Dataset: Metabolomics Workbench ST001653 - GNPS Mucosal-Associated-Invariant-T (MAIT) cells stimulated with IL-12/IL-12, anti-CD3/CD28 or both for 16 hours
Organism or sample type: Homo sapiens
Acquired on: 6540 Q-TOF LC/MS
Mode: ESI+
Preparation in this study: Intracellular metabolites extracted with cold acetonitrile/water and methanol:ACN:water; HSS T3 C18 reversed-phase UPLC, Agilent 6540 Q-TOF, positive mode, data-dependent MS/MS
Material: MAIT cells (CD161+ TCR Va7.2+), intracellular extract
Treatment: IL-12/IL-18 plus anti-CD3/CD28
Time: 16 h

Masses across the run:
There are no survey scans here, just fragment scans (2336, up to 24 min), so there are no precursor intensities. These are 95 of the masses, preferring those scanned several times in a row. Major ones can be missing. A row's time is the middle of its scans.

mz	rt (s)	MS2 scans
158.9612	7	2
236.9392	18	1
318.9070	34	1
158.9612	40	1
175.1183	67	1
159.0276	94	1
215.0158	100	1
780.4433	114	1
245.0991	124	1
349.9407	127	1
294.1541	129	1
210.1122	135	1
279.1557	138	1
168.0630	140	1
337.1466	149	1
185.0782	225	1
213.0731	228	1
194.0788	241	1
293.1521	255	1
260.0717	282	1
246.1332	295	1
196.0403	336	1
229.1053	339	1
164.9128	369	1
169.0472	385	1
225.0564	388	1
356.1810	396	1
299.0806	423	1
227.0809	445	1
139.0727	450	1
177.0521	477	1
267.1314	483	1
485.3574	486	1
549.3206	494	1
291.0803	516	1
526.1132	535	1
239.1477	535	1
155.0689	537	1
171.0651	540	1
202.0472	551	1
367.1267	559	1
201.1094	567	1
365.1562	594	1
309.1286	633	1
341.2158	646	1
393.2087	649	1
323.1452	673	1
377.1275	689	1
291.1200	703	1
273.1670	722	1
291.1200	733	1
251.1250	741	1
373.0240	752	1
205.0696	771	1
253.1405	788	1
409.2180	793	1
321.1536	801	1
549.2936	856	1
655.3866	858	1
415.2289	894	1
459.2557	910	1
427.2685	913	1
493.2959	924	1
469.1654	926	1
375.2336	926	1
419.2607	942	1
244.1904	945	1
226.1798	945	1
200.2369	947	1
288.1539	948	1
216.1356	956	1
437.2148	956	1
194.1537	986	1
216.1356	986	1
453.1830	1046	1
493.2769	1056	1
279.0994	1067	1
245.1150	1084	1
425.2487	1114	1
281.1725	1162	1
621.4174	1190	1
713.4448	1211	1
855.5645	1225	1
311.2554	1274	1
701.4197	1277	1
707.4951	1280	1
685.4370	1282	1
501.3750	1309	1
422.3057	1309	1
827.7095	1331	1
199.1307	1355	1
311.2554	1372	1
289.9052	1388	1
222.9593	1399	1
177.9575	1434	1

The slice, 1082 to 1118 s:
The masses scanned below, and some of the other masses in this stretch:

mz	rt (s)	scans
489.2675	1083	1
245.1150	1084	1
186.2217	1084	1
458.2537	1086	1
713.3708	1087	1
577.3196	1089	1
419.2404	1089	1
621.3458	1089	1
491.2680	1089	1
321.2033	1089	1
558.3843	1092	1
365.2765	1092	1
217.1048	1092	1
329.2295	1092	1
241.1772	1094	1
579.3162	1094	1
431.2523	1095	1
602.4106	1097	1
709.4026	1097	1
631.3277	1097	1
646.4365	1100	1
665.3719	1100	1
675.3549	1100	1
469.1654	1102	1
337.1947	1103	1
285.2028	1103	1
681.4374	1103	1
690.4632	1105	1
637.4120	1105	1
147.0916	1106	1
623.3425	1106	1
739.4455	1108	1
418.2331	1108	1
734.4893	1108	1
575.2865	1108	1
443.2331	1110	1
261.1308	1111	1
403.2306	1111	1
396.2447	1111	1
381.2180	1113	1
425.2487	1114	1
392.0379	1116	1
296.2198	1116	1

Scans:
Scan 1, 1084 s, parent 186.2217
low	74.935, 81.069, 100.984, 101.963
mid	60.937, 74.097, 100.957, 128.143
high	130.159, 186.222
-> Composition C12H28N+; not identified further. Class: Organonitrogen compounds.
Peak formulas, by exact mass: 74.097 C4H12N+; 128.143 C8H18N+; 130.159 C8H20N+; 186.222 precursor

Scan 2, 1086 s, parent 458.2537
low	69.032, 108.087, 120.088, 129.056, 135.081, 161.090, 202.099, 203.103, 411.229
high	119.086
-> Ion C25H33N5NaO2+; neutral C25H33N5O2, RDBE 12; structure open.
Peak formulas, by exact mass: 119.086 C9H11+; 135.081 C9H11O+

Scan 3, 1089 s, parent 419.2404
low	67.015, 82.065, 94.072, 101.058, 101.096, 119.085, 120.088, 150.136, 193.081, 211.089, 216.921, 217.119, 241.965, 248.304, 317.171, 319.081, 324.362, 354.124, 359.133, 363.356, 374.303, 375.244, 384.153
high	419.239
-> Fragments with one fitting formula: 119.085 C9H11+, 101.096 C6H13O+, 82.065 C5H8N+.

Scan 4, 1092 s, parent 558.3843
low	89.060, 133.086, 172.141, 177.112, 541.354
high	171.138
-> [M+NH4]+ of C26H52O11, probably CCCCCCCC(=O)OCCOCCOCCOCCOCCOCCOCCOCCOCCO. Class: Fatty Acyls.
Ranked candidates for C26H52O11 [M+NH4]+: CCCCCCCC(=O)OCCOCCOCCOCCOCCOCCOCCOCCOCCO, p=74%; CCCCC(CC)C(=O)OCCOCCOCCOCCOCCOCCOCCOCCOCCO, p=5%; not listed, p=21%
Peak formulas, by exact mass: 89.060 C4H9O2+; 133.086 C6H13O3+; 171.138 C10H19O2+; 177.112 C8H17O4+

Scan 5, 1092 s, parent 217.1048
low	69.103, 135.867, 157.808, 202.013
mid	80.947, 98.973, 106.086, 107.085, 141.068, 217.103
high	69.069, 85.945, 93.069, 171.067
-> Fragments with one fitting formula: 107.085 C8H11+, 106.086 C4H12NO2+, 93.069 C7H9+, 69.069 C5H9+.

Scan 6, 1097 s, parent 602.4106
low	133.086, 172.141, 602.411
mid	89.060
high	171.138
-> Tentatively CCCCCCCC(=O)OCCOCCOCCOCCOCCOCCOCCOCCOCCOCCO (C28H56O12, [M+NH4]+).
Ranked candidates for C28H56O12 [M+NH4]+: CCCCCCCC(=O)OCCOCCOCCOCCOCCOCCOCCOCCOCCOCCO, p=59%; CCCCC(CC)C(=O)OCCOCCOCCOCCOCCOCCOCCOCCOCCOCCO, p=19%; not listed, p=22%
Peak formulas, by exact mass: 89.060 C4H9O2+; 133.086 C6H13O3+; 171.138 C10H19O2+; 602.411 precursor

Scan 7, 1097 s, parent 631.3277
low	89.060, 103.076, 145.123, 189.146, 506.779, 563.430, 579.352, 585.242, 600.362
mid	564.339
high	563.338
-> Fragments with one fitting formula: 145.123 C8H17O2+, 89.060 C4H9O2+.

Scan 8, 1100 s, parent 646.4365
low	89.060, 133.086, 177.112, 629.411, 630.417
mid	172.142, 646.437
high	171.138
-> [M+NH4]+ of C30H60O13, probably CCCCCCCC(=O)OCCOCCOCCOCCOCCOCCOCCOCCOCCOCCOCCO. Class: Fatty Acyls.
Ranked candidates for C30H60O13 [M+NH4]+: CCCCCCCC(=O)OCCOCCOCCOCCOCCOCCOCCOCCOCCOCCOCCO, p=71%; CCCCC(CC)C(=O)OCCOCCOCCOCCOCCOCCOCCOCCOCCOCCOCCO, p=7%; not listed, p=22%
Peak formulas, by exact mass: 89.060 C4H9O2+; 133.086 C6H13O3+; 171.138 C10H19O2+; 177.112 C8H17O4+; 629.411 C30H61O13+; 646.437 precursor

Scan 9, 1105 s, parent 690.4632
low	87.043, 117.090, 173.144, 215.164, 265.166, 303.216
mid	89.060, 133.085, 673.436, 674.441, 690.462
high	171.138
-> [M+NH4]+ of C32H64O14, probably CCCCCCCC(=O)OCCOCCOCCOCCOCCOCCOCCOCCOCCOCCOCCOCCO. Class: Fatty Acyls.
Ranked candidates for C32H64O14 [M+NH4]+: CCCCCCCC(=O)OCCOCCOCCOCCOCCOCCOCCOCCOCCOCCOCCOCCO, p=74%; not listed, p=26%
Peak formulas, by exact mass: 87.043 C4H7O2+; 89.060 C4H9O2+; 133.085 C6H13O3+; 171.138 C10H19O2+; 215.164 C12H23O3+; 265.166 C12H25O6+; 303.216 C16H31O5+; 673.436 C32H65O14+; 690.462 precursor

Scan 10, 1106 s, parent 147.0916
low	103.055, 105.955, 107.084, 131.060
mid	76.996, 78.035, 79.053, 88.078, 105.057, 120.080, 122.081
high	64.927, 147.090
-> Ion C9H11N2+, likely [M+H]+ of C9H10N2; structure open.

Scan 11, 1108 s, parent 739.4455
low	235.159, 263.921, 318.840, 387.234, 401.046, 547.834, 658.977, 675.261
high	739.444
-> Composition C34H68NaO15+; not identified further. This ion alone may not settle the call.

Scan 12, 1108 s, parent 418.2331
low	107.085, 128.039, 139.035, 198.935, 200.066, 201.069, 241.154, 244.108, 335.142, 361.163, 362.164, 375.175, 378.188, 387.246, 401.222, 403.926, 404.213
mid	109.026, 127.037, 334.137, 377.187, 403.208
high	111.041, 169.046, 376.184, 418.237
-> Fragments with one fitting formula: 107.085 C8H11+. Formula candidates: C18H38NNaO6P+, score 0.09.

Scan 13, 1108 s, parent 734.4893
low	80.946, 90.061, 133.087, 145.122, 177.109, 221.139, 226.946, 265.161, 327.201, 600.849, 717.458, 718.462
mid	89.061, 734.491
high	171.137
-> Tentatively CCCCCCCC(=O)OCCOCCOCCOCCOCCOCCOCCOCCOCCOCCOCCOCCOCCO (C34H68O15, [M+NH4]+). Class: Fatty Acyls. This scan alone may not settle the call.
Ranked candidates for C34H68O15 [M+NH4]+: CCCCCCCC(=O)OCCOCCOCCOCCOCCOCCOCCOCCOCCOCCOCCOCCOCCO, p=69%; CCCCC(CC)C(=O)OCCOCCOCCOCCOCCOCCOCCOCCOCCOCCOCCOCCOCCO, p=3%; not listed, p=28%
Peak formulas, by exact mass: 89.061 C4H9O2+; 133.087 C6H13O3+; 145.122 C8H17O2+; 171.137 C10H19O2+; 221.139 C10H21O5+; 327.201 C14H31O8+; 734.491 precursor

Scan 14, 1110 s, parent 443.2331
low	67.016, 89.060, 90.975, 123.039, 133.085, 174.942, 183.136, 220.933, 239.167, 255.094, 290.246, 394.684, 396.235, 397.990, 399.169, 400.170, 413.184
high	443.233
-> Composition C28H31N2O3+; not identified further.

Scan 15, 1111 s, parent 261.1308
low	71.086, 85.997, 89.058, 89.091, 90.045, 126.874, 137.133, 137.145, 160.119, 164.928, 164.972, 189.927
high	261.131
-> Best ion formula, uncertain: C10H22NaO6+.

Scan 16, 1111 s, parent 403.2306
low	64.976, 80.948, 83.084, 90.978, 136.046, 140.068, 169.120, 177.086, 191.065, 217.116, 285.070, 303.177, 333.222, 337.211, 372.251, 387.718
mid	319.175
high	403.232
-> Best ion formula, uncertain: C24H35O3S+. This scan alone may not settle the call.

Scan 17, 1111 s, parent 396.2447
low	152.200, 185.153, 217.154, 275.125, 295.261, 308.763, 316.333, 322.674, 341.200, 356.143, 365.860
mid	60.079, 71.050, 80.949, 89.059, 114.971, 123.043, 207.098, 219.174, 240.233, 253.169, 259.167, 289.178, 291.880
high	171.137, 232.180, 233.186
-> Fragments with one fitting formula: 89.059 C4H9O2+, 71.050 C4H7O+. Possible markers: 89.059 (polyethylene glycol unit).

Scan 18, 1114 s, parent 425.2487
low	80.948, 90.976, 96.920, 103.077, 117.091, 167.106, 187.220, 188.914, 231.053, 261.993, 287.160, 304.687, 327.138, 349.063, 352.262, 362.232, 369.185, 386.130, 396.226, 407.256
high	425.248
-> Precursor loses C4H8 to 369.185. Fragments with one fitting formula: 117.091 C6H13O2+.

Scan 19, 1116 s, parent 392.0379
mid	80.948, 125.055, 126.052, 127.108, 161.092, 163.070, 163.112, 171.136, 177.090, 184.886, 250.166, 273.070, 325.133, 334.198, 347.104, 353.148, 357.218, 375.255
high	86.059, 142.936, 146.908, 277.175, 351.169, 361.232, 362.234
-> Fragments with one fitting formula: 163.112 C11H15O+, 161.092 C6H13N2O3+.

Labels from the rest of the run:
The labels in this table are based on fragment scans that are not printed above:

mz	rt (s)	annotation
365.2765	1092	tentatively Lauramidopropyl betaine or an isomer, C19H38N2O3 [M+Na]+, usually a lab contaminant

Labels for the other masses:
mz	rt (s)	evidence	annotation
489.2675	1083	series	probably an ethoxylated polymer, one of a series 44.026 Da apart in neutral mass
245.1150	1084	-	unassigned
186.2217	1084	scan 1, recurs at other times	C12H28N+ (perhaps background, or a peak's tail)
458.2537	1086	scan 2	C25H33N5NaO2+
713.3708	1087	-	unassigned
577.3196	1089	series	probably an ethoxylated polymer, one of a series 44.026 Da apart in neutral mass
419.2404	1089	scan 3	unassigned
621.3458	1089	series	probably an ethoxylated polymer, one of a series 44.026 Da apart in neutral mass
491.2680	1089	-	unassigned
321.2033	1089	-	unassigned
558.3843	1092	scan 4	likely CCCCCCCC(=O)OCCOCCOCCOCCOCCOCCOCCOCCOCCO, C26H52O11 [M+NH4]+, usually a lab contaminant
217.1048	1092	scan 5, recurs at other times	unassigned (perhaps background, or a peak's tail)
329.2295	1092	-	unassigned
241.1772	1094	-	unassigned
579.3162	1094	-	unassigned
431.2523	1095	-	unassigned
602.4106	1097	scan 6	tentatively CCCCCCCC(=O)OCCOCCOCCOCCOCCOCCOCCOCCOCCOCCO, C28H56O12 [M+NH4]+, usually a lab contaminant
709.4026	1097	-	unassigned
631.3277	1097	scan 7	unassigned
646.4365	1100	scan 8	likely CCCCCCCC(=O)OCCOCCOCCOCCOCCOCCOCCOCCOCCOCCOCCO, C30H60O13 [M+NH4]+, usually a lab contaminant
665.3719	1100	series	probably an ethoxylated polymer, one of a series 44.026 Da apart in neutral mass
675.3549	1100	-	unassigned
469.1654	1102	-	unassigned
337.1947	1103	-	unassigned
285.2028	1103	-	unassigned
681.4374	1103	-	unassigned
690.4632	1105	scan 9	likely CCCCCCCC(=O)OCCOCCOCCOCCOCCOCCOCCOCCOCCOCCOCCOCCO, C32H64O14 [M+NH4]+, usually a lab contaminant
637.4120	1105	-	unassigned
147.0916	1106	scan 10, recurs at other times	probably C9H10N2 [M+H]+ (perhaps background, or a peak's tail)
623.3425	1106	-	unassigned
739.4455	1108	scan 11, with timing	probably [M+Na]+ of the molecule that gives 734.4893 (C34H68O15), usually a lab contaminant
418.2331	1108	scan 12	unassigned
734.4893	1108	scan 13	tentatively CCCCCCCC(=O)OCCOCCOCCOCCOCCOCCOCCOCCOCCOCCOCCOCCOCCO, C34H68O15 [M+NH4]+, usually a lab contaminant
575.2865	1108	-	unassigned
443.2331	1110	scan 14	probably C28H31N2O3+
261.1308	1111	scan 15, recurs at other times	tentatively C10H22NaO6+ (perhaps background, or a peak's tail)
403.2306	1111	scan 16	tentatively C24H35O3S+
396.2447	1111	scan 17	unassigned
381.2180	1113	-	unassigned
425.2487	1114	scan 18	unassigned
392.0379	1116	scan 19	unassigned
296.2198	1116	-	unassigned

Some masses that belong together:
- At 1108 s, 2 masses probably come from one molecule, tentatively CCCCCCCC(=O)OCCOCCOCCOCCOCCOCCOCCOCCOCCOCCOCCOCCOCCO (C34H68O15), usually a lab contaminant: 734.4893 [M+NH4]+ and 739.4455 [M+Na]+.